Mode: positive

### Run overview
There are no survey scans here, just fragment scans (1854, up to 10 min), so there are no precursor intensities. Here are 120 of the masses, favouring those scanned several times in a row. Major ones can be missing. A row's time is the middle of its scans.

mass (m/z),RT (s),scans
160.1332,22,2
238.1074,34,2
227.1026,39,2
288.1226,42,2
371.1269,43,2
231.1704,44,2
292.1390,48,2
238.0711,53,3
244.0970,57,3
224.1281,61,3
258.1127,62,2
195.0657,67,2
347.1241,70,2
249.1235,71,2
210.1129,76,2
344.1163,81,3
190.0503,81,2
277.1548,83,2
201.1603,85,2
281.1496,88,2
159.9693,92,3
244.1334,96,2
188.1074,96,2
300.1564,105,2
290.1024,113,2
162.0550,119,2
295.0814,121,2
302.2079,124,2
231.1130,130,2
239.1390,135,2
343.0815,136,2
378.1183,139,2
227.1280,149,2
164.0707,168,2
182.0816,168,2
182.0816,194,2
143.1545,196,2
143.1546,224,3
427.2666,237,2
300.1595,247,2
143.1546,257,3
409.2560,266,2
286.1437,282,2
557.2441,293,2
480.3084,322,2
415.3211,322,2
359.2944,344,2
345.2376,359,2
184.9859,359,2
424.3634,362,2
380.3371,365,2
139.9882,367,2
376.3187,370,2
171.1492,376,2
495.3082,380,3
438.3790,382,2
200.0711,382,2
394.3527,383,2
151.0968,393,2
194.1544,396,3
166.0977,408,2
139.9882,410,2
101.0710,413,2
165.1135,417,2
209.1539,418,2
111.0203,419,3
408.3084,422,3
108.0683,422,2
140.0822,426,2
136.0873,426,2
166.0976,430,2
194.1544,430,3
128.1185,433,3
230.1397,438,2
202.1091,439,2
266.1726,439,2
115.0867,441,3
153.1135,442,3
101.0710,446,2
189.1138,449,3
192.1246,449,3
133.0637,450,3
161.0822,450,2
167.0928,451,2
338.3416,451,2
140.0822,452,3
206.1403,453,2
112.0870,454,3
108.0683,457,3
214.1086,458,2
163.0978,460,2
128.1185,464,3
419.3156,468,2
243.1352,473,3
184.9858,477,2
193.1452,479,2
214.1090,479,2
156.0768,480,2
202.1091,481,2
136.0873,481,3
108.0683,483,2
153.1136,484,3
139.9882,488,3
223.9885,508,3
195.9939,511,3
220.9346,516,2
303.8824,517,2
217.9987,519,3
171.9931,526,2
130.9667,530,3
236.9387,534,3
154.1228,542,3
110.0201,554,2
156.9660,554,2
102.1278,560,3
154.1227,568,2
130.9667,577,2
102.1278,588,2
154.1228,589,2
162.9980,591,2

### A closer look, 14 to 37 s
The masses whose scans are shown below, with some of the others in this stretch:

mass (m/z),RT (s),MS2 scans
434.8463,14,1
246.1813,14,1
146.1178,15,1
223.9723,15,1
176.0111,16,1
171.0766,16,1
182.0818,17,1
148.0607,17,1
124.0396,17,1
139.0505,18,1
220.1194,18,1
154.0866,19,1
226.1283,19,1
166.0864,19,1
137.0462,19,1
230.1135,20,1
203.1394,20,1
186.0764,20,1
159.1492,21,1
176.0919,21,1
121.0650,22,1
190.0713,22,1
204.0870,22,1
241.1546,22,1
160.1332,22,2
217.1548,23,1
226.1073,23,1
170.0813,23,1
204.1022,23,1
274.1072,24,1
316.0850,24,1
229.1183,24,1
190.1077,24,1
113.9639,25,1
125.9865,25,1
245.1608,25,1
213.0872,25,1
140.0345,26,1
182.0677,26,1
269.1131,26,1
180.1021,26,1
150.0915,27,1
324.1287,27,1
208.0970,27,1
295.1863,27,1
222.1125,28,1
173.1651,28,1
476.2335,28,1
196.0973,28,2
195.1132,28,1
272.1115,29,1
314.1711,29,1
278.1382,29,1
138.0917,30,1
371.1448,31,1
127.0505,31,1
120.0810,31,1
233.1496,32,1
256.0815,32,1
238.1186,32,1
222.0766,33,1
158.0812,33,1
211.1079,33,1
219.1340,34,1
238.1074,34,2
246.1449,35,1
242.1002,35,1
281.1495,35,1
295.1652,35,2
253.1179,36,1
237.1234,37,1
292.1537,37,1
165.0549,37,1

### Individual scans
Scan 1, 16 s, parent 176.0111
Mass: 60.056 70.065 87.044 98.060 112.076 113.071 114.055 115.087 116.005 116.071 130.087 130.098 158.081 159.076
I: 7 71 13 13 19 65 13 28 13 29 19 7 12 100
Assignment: Fragments with one fitting formula: 87.044 C4H7O2+.

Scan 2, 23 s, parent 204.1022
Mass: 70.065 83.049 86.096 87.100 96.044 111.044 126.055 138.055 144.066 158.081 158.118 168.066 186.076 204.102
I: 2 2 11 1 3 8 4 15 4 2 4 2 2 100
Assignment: Tentative composition C12H14NO2+.
Fragment ions: 70.065 C4H8N+; 83.049 C5H7O+; 96.044 C5H6NO+; 111.044 C6H7O2+ loss of C6H7N; 126.055 C6H8NO2+ loss of C6H6; 138.055 C7H8NO2+ loss of C5H6; 204.102 C12H14NO2+ (precursor)

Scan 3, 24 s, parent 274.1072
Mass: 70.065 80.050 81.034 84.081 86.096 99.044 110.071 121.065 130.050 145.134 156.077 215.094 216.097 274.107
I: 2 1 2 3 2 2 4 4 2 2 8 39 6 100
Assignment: Tentative composition C15H16NO4+. A better scan would help confirm this.
Chance of each structure for C15H15NO4 [M+H]+: Zelandopam, Oc1ccc(C2CNCc3c2ccc(O)c3O)cc1O: 18%; other: 82%
Fragment ions: 70.065 C4H8N+; 81.034 C5H5O+; 84.081 C5H10N+; 99.044 C5H7O2+; 121.065 C8H9O+; 130.050 C5H8NO3+; 215.094 C13H13NO2+•; 274.107 C15H16NO4+ (precursor)

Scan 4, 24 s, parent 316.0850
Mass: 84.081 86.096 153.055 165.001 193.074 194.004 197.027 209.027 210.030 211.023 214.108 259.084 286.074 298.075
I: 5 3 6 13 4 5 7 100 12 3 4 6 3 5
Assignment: Tentative composition C13H18NO6S+.
Fragment ions: 84.081 C5H10N+; 153.055 C8H9O3+; 165.001 C8H5O2S+; 197.027 C9H9O3S+; 209.027 C10H9O3S+; 214.108 C10H16NO4+; 298.075 C13H16NO5S+ loss of H2O

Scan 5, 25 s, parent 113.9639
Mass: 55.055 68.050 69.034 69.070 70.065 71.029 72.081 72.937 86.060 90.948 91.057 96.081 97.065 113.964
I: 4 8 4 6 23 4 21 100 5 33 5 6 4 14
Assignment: Probably not a sample metabolite as such: iron adduct ion, FeC2H4NO+.

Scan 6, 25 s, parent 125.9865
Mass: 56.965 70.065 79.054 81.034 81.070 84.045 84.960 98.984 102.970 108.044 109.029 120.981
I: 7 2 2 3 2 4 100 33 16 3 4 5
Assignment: Probably not a sample metabolite as such: calcium adduct ion, CaC3H4NO2+.

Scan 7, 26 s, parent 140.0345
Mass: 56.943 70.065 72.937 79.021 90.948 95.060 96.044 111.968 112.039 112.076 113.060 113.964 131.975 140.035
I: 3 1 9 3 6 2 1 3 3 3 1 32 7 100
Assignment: Tentative composition C6H6NO3+.

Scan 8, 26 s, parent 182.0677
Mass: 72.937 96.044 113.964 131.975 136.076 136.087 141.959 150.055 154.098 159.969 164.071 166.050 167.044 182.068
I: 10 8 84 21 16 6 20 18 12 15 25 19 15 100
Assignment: Tentative composition C6H8N5O2+. A better scan would help confirm this.

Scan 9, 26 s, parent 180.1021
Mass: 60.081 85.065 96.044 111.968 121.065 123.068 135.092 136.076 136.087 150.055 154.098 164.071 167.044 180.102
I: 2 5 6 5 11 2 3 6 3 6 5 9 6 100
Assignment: Ion C10H14NO2+, likely [M+H]+ of C10H13NO2; structure open.
Fragment ions: 60.081 C3H10N+; 85.065 C5H9O+ loss of C5H5NO; 96.044 C5H6NO+ loss of C5H8O; 121.065 C8H9O+ loss of C2H5NO; 123.068 C7H9NO+•; 136.076 C8H10NO+ loss of C2H4O; 150.055 C8H8NO2+ loss of C2H6; 164.071 C9H10NO2+ loss of CH4; 180.102 C10H14NO2+ (precursor)

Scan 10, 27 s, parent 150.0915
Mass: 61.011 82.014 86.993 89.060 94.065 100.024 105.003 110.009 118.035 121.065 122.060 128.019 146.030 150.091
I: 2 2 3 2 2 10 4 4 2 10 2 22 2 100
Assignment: Tentative composition C9H12NO+. This ion alone may not settle the call.

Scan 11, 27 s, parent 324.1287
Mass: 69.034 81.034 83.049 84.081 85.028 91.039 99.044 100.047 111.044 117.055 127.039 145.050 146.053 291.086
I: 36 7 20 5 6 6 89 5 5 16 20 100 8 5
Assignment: Ion C12H22NO9+, likely [M+NH4]+ of C12H18O9; structure open.
Fragment ions: 69.034 C4H5O+; 81.034 C5H5O+; 83.049 C5H7O+; 85.028 C4H5O2+; 91.039 C3H7O3+; 99.044 C5H7O2+; 111.044 C6H7O2+; 117.055 C5H9O3+; 127.039 C6H7O3+; 145.050 C6H9O4+

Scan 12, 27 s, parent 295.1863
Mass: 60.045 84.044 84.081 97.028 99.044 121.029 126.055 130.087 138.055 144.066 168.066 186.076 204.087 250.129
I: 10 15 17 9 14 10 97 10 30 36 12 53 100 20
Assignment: Ion C12H27N2O6+, likely [M+NH4]+ of C12H23NO6; structure open. Likely class: Organooxygen compounds.
Chance of each structure for C12H23NO6 [M+NH4]+: CCC(C)OC1OC(CO)C(O)C(O)C1NC(C)=O: 9%; CCCCOC1OC(CO)C(O)C(O)C1NC(C)=O: 9%; tert-Butyl 2-acetamido-2-deoxy-b-glucopyranoside, CC(=O)NC1C(OC(C)(C)C)OC(CO)C(O)C1O: 9%; other: 73%
Fragment ions: 60.045 C2H6NO+; 84.044 C4H6NO+; 84.081 C5H10N+; 97.028 C5H5O2+; 99.044 C5H7O2+; 121.029 C7H5O2+; 126.055 C6H8NO2+; 130.087 C6H12NO2+; 138.055 C7H8NO2+; 144.066 C6H10NO3+; 250.129 C10H20NO6+ loss of C2H7N

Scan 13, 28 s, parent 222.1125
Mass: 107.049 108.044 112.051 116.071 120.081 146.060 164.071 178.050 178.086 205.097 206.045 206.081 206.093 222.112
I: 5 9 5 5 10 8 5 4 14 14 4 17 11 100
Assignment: Ion C12H16NO3+, likely [M+H]+ of C12H15NO3; structure open.
Fragment ions: 107.049 C7H7O+; 108.044 C6H6NO+; 116.071 C5H10NO2+; 120.081 C8H10N+; 146.060 C9H8NO+ loss of C3H8O2; 164.071 C9H10NO2+ loss of C3H6O; 178.050 C9H8NO3+ loss of C3H8; 178.086 C10H12NO2+ loss of C2H4O; 206.081 C11H12NO3+ loss of CH4; 222.112 C12H16NO3+ (precursor)

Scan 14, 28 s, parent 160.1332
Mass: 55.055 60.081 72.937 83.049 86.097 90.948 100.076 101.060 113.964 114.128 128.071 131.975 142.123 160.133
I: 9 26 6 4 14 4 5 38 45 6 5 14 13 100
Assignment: The ion is C8H18NO2+.
Fragment ions: 55.055 C4H7+; 60.081 C3H10N+; 83.049 C5H7O+; 86.097 C5H12N+ loss of C3H6O2; 100.076 C5H10NO+ loss of C3H8O; 101.060 C5H9O2+ loss of C3H9N; 114.128 C7H16N+ loss of CH2O2; 142.123 C8H16NO+ loss of H2O; 160.133 C8H18NO2+ (precursor)

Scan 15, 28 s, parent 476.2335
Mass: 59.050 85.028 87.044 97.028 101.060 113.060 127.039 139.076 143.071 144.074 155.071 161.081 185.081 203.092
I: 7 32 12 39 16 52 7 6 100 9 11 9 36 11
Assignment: Ion C18H38NO13+, likely [M+NH4]+ of C18H34O13; structure open.
Fragment ions: 59.050 C3H7O+; 85.028 C4H5O2+; 87.044 C4H7O2+; 97.028 C5H5O2+; 101.060 C5H9O2+; 113.060 C6H9O2+; 127.039 C6H7O3+; 139.076 C8H11O2+; 143.071 C7H11O3+; 155.071 C8H11O3+; 161.081 C7H13O4+; 185.081 C9H13O4+; 203.092 C9H15O5+

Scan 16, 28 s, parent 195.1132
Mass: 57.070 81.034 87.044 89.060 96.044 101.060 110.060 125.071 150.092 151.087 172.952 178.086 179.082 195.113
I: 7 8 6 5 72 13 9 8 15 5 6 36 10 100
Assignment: The ion is C10H15N2O2+.
Fragment ions: 57.070 C4H9+; 81.034 C5H5O+; 87.044 C4H7O2+; 96.044 C5H6NO+ loss of C5H9NO; 101.060 C5H9O2+ loss of C5H6N2; 110.060 C6H8NO+ loss of C4H7NO; 125.071 C6H9N2O+ loss of C4H6O; 150.092 C9H12NO+ loss of CH3NO; 151.087 C8H11N2O+ loss of C2H4O; 178.086 C10H12NO2+ loss of NH3; 179.082 C9H11N2O2+ loss of CH4; 195.113 C10H15N2O2+ (precursor)

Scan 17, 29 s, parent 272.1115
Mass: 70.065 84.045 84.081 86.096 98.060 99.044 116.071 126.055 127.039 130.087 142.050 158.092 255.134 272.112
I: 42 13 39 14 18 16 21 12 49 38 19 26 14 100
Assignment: Tentative composition C10H19NNaO6+. This ion alone may not settle the call.
Fragment ions: 70.065 C4H8N+; 84.045 C4H6NO+; 84.081 C5H10N+; 86.096 C5H12N+; 98.060 C5H8NO+; 99.044 C5H7O2+; 116.071 C5H10NO2+; 126.055 C6H8NO2+; 127.039 C6H7O3+; 130.087 C6H12NO2+; 142.050 C6H8NO3+; 272.112 C10H19NNaO6+ (precursor)

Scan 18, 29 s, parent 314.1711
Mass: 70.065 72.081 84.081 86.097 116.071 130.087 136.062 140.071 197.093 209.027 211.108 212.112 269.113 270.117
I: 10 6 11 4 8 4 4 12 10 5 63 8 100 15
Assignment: Tentative composition C14H24N3O5+.
Fragment ions: 70.065 C4H8N+; 72.081 C4H10N+; 84.081 C5H10N+; 116.071 C5H10NO2+; 140.071 C7H10NO2+; 197.093 C9H13N2O3+; 211.108 C10H15N2O3+; 269.113 C12H17N2O5+ loss of C2H7N

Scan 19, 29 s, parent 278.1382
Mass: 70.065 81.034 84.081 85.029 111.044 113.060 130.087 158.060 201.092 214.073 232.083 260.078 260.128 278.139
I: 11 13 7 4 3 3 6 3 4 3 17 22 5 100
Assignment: The ion is C15H20NO4+. A better scan would help confirm this.
Fragment ions: 70.065 C4H8N+; 81.034 C5H5O+; 84.081 C5H10N+; 85.029 C4H5O2+; 111.044 C6H7O2+; 113.060 C6H9O2+; 130.087 C6H12NO2+; 158.060 C10H8NO+; 201.092 C13H13O2+ loss of C2H7NO2; 260.128 C15H18NO3+ loss of H2O; 278.139 C15H20NO4+ (precursor)

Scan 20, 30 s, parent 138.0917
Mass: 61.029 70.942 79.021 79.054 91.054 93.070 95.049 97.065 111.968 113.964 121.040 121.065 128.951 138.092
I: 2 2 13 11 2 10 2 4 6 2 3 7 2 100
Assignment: Tentative composition C8H12NO+. A better scan would help confirm this.
Fragment ions: 79.054 C6H7+ loss of C2H5NO; 91.054 C7H7+ loss of CH5NO; 93.070 C7H9+ loss of CH3NO; 95.049 C6H7O+ loss of C2H5N; 97.065 C6H9O+ loss of C2H3N; 121.065 C8H9O+ loss of NH3; 138.092 C8H12NO+ (precursor)

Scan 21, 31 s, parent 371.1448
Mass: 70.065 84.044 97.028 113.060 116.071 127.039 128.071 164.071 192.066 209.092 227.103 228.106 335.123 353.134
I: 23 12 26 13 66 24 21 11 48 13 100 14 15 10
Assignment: The ion is C16H23N2O8+. Likely class: Carboxylic acids and derivatives.
Fragment ions: 70.065 C4H8N+; 84.044 C4H6NO+; 97.028 C5H5O2+; 113.060 C6H9O2+; 116.071 C5H10NO2+; 127.039 C6H7O3+; 128.071 C6H10NO2+; 164.071 C9H10NO2+; 192.066 C10H10NO3+; 209.092 C10H13N2O3+; 227.103 C10H15N2O4+; 335.123 C16H19N2O6+ loss of 2 H2O; 353.134 C16H21N2O7+ loss of H2O

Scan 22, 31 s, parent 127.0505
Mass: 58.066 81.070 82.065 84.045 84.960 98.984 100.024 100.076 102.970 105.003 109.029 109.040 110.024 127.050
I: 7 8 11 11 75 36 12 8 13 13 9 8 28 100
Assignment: Likely Thymine, Cc1cnc(O)nc1O (C5H6N2O2, [M+H]+).

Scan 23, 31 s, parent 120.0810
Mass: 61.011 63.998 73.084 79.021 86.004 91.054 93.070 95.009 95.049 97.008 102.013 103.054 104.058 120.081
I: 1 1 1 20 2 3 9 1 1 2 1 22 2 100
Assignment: The ion is C8H10N+.
Fragment ions: 91.054 C7H7+ loss of CH3N; 93.070 C7H9+ loss of HCN; 103.054 C8H7+ loss of NH3; 120.081 C8H10N+ (precursor)

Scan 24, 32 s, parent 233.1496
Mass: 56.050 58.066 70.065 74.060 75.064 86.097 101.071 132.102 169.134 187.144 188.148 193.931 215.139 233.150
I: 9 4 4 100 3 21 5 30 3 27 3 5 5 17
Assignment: Ion C10H21N2O4+, likely [M+H]+ of C10H20N2O4; structure open. Likely class: Carboxylic acids and derivatives.
Fragment ions: 56.050 C3H6N+; 58.066 C3H8N+; 74.060 C3H8NO+; 86.097 C5H12N+; 101.071 C4H9N2O+; 132.102 C6H14NO2+; 187.144 C9H19N2O2+ loss of CH2O2; 215.139 C10H19N2O3+ loss of H2O; 233.150 C10H21N2O4+ (precursor)

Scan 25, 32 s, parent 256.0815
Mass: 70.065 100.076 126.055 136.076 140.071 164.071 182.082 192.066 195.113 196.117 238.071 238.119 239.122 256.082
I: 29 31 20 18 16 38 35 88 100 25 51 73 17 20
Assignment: Ion C11H14NO6+, likely [M+H]+ of C11H13NO6; structure open.
Chance of each structure for C11H13NO6 [M+H]+: 2-(3,4-dimethyl-2,5-dioxopyrrol-1-yl)pentanedioic acid, CC1=C(C)C(=O)N(C(CCC(=O)O)C(=O)O)C1=O: 18%; other: 82%
Fragment ions: 70.065 C4H8N+; 100.076 C5H10NO+; 126.055 C6H8NO2+; 136.076 C8H10NO+; 140.071 C7H10NO2+; 164.071 C9H10NO2+ loss of C2H4O4; 182.082 C9H12NO3+ loss of C2H2O3; 192.066 C10H10NO3+ loss of CH2O2 + H2O; 238.071 C11H12NO5+ loss of H2O; 256.082 C11H14NO6+ (precursor)

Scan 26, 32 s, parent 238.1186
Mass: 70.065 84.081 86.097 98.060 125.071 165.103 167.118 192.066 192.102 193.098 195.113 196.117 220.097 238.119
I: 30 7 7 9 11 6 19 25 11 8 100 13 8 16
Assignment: The ion is C11H16N3O3+.
Fragment ions: 70.065 C4H8N+; 84.081 C5H10N+; 86.097 C5H12N+; 98.060 C5H8NO+; 125.071 C6H9N2O+; 165.103 C9H13N2O+ loss of C2H3NO2; 167.118 C9H15N2O+ loss of C2HNO2; 192.066 C10H10NO3+ loss of CH6N2; 193.098 C10H13N2O2+ loss of CH3NO; 195.113 C10H15N2O2+ loss of HNCO; 238.119 C11H16N3O3+ (precursor)

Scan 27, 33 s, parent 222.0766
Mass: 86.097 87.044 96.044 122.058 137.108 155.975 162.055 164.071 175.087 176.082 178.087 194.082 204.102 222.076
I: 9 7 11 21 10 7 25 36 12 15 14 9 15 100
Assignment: The ion is C11H12NO4+.
Fragment ions: 87.044 C4H7O2+; 96.044 C5H6NO+; 162.055 C9H8NO2+ loss of C2H4O2; 164.071 C9H10NO2+ loss of C2H2O2; 178.087 C10H12NO2+ loss of CO2; 194.082 C10H12NO3+ loss of CO; 222.076 C11H12NO4+ (precursor)

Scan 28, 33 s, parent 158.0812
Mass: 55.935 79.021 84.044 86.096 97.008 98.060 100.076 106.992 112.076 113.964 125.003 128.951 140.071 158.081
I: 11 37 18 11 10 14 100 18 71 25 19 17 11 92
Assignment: Ion C7H12NO3+, likely [M+H]+ of C7H11NO3; structure open.
Chance of each structure for C7H11NO3 [M+H]+: 1-ethyl-5-oxopyrrolidine-2-carboxylic acid, CCN1C(=O)CCC1C(=O)O: 16%; N-acetylproline, CC(=O)N1CCCC1C(=O)O: 3%; other: 81%
Fragment ions: 84.044 C4H6NO+ loss of C3H6O2; 86.096 C5H12N+ loss of C2O3; 98.060 C5H8NO+ loss of C2H4O2; 100.076 C5H10NO+ loss of C2H2O2; 112.076 C6H10NO+ loss of CH2O2; 140.071 C7H10NO2+ loss of H2O; 158.081 C7H12NO3+ (precursor)

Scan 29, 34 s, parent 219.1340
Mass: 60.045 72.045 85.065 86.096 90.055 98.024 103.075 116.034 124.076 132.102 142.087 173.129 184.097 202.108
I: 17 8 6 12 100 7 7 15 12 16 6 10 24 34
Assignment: Ion C9H19N2O4+, likely [M+H]+ of C9H18N2O4; structure open. Likely class: Carboxylic acids and derivatives.
Chance of each structure for C9H18N2O4 [M+H]+: Pantothenamide, CC(C)(CO)C(O)C(=O)NCCC(N)=O: 47%; CC(C)(CN)C(O)C(=O)NCCC(=O)O: 4%; other: 49%
Fragment ions: 60.045 C2H6NO+; 72.045 C3H6NO+; 85.065 C5H9O+; 86.096 C5H12N+; 90.055 C3H8NO2+; 98.024 C4H4NO2+; 103.075 C5H11O2+; 116.034 C4H6NO3+; 124.076 C7H10NO+; 132.102 C6H14NO2+ loss of C3H5NO2; 142.087 C7H12NO2+ loss of C2H7NO2; 173.129 C8H17N2O2+ loss of CH2O2; 184.097 C9H14NO3+ loss of H2O + NH3; 202.108 C9H16NO4+ loss of NH3

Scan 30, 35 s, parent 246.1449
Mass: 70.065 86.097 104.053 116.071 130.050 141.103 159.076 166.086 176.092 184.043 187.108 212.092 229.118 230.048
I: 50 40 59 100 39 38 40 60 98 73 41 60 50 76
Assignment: Ion C10H20N3O4+, likely [M+H]+ of C10H19N3O4; structure open. Likely class: Carboxylic acids and derivatives.
Fragment ions: 70.065 C4H8N+; 86.097 C5H12N+; 116.071 C5H10NO2+; 130.050 C5H8NO3+; 141.103 C7H13N2O+; 159.076 C6H11N2O3+ loss of C4H9NO; 166.086 C9H12NO2+; 176.092 C7H14NO4+ loss of C3H6N2; 187.108 C8H15N2O3+ loss of C2H5NO; 229.118 C10H17N2O4+ loss of NH3

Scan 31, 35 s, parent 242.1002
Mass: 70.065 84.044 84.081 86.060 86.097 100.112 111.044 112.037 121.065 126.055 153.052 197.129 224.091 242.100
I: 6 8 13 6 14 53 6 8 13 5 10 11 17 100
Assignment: Tentatively pantothenic acid, CC(C)(CO)C(O)C(=O)NCCC(=O)O (C9H17NO5, [M+Na]+).
Chance of each structure for C9H17NO5 [M+Na]+: pantothenic acid, CC(C)(CO)C(O)C(=O)NCCC(=O)O: 63%; other: 37%
Fragment ions: 70.065 C4H8N+; 84.044 C4H6NO+; 84.081 C5H10N+; 86.060 C4H8NO+; 86.097 C5H12N+; 100.112 C6H14N+; 111.044 C6H7O2+; 112.037 C3H7NNaO2+; 121.065 C8H9O+; 126.055 C6H8NO2+; 153.052 C6H10NaO3+ loss of C3H7NO2; 224.091 C9H15NNaO4+ loss of H2O; 242.100 C9H17NNaO5+ (precursor)

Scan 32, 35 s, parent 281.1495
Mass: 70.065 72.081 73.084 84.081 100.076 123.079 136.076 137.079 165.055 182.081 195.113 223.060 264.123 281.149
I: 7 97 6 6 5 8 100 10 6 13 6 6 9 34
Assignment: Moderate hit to Val-Tyr, CC(C)C(N)C(=O)NC(Cc1ccc(O)cc1)C(=O)O; C14H20N2O4 as [M+H]+. The formula is firmer than the structure. Ambiguous: Tyrosyl-Valine (CC(C)C(NC(=O)C(N)Cc1ccc(O)cc1)C(=O)O) fits too. (Organic acids and derivatives > Carboxylic acids and derivatives).
Fragment ions: 72.081 C4H10N+; 136.076 C8H10NO+; 165.055 C9H9O3+; 182.081 C9H12NO3+ loss of C5H9NO; 281.149 C14H21N2O4+ (precursor)

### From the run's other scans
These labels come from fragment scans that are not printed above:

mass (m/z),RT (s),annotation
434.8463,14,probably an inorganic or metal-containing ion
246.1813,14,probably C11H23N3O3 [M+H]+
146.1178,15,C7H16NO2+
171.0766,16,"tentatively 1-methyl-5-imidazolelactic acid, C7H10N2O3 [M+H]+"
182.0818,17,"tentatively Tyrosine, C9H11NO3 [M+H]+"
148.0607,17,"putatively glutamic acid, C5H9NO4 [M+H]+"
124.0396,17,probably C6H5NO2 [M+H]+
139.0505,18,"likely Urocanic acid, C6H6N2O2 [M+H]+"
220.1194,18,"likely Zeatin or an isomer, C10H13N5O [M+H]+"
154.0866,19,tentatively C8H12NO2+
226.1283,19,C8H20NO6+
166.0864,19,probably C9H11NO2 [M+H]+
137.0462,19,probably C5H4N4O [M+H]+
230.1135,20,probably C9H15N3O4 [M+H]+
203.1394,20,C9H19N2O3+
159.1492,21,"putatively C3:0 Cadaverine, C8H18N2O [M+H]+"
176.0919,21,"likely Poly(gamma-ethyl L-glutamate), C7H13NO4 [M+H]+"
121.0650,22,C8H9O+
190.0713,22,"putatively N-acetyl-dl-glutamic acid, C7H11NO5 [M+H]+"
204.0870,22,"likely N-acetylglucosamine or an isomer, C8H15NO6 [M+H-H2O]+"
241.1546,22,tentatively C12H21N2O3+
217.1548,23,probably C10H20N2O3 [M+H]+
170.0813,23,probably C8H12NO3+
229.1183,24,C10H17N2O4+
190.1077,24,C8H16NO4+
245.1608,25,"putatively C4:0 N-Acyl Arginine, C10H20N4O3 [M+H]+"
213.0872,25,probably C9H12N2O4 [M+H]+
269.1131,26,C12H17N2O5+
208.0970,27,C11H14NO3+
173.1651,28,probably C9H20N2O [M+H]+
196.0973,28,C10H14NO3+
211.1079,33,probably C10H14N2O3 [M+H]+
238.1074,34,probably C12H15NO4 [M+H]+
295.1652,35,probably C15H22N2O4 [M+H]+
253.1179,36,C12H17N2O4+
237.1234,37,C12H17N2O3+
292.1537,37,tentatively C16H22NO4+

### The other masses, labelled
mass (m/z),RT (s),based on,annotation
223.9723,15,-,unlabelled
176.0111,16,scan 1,unlabelled
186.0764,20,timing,probably [M+H-2H2O]+ of the molecule that gives 204.0870 (likely N-acetylglucosamine or an isomer)
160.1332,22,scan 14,C8H18NO2+
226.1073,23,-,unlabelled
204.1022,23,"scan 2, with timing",probably [M+H-H2O]+ of the molecule that gives 222.1125 (C12H15NO3)
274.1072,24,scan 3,tentatively C15H16NO4+
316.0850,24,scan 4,tentatively C13H18NO6S+
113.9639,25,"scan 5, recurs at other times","probably an iron adduct ion (perhaps background, or a peak's tail)"
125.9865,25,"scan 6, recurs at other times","probably a calcium adduct ion (perhaps background, or a peak's tail)"
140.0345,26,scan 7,tentatively C6H6NO3+
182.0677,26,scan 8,tentatively C6H8N5O2+
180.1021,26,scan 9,probably C10H13NO2 [M+H]+
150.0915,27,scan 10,tentatively C9H12NO+
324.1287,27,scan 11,probably C12H18O9 [M+NH4]+
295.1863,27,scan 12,probably C12H23NO6 [M+NH4]+
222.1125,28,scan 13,probably C12H15NO3 [M+H]+
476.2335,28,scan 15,probably C18H34O13 [M+NH4]+
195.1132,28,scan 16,C10H15N2O2+
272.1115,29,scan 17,tentatively C10H19NNaO6+
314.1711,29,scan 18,tentatively C14H24N3O5+
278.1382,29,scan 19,probably C15H20NO4+
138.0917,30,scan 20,tentatively C8H12NO+
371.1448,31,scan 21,C16H23N2O8+
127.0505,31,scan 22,"likely Thymine, C5H6N2O2 [M+H]+"
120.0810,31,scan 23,C8H10N+
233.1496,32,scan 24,probably C10H20N2O4 [M+H]+
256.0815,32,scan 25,probably C11H13NO6 [M+H]+
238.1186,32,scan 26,C11H16N3O3+
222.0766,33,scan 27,C11H12NO4+
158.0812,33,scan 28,probably C7H11NO3 [M+H]+
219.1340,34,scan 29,probably C9H18N2O4 [M+H]+
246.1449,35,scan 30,probably C10H19N3O4 [M+H]+
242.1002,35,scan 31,"tentatively pantothenic acid, C9H17NO5 [M+Na]+"
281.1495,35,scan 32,"tentatively Val-Tyr or an isomer, C14H20N2O4 [M+H]+"
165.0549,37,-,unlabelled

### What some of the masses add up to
- At 22 s, 2 masses probably come from one molecule, likely N-acetylglucosamine or an isomer (C8H15NO6): 204.0870 [M+H-H2O]+ and 186.0764 [M+H-2H2O]+.
- At 28 s, 2 masses probably come from one molecule, C12H15NO3: 222.1125 [M+H]+ and 204.1022 [M+H-H2O]+.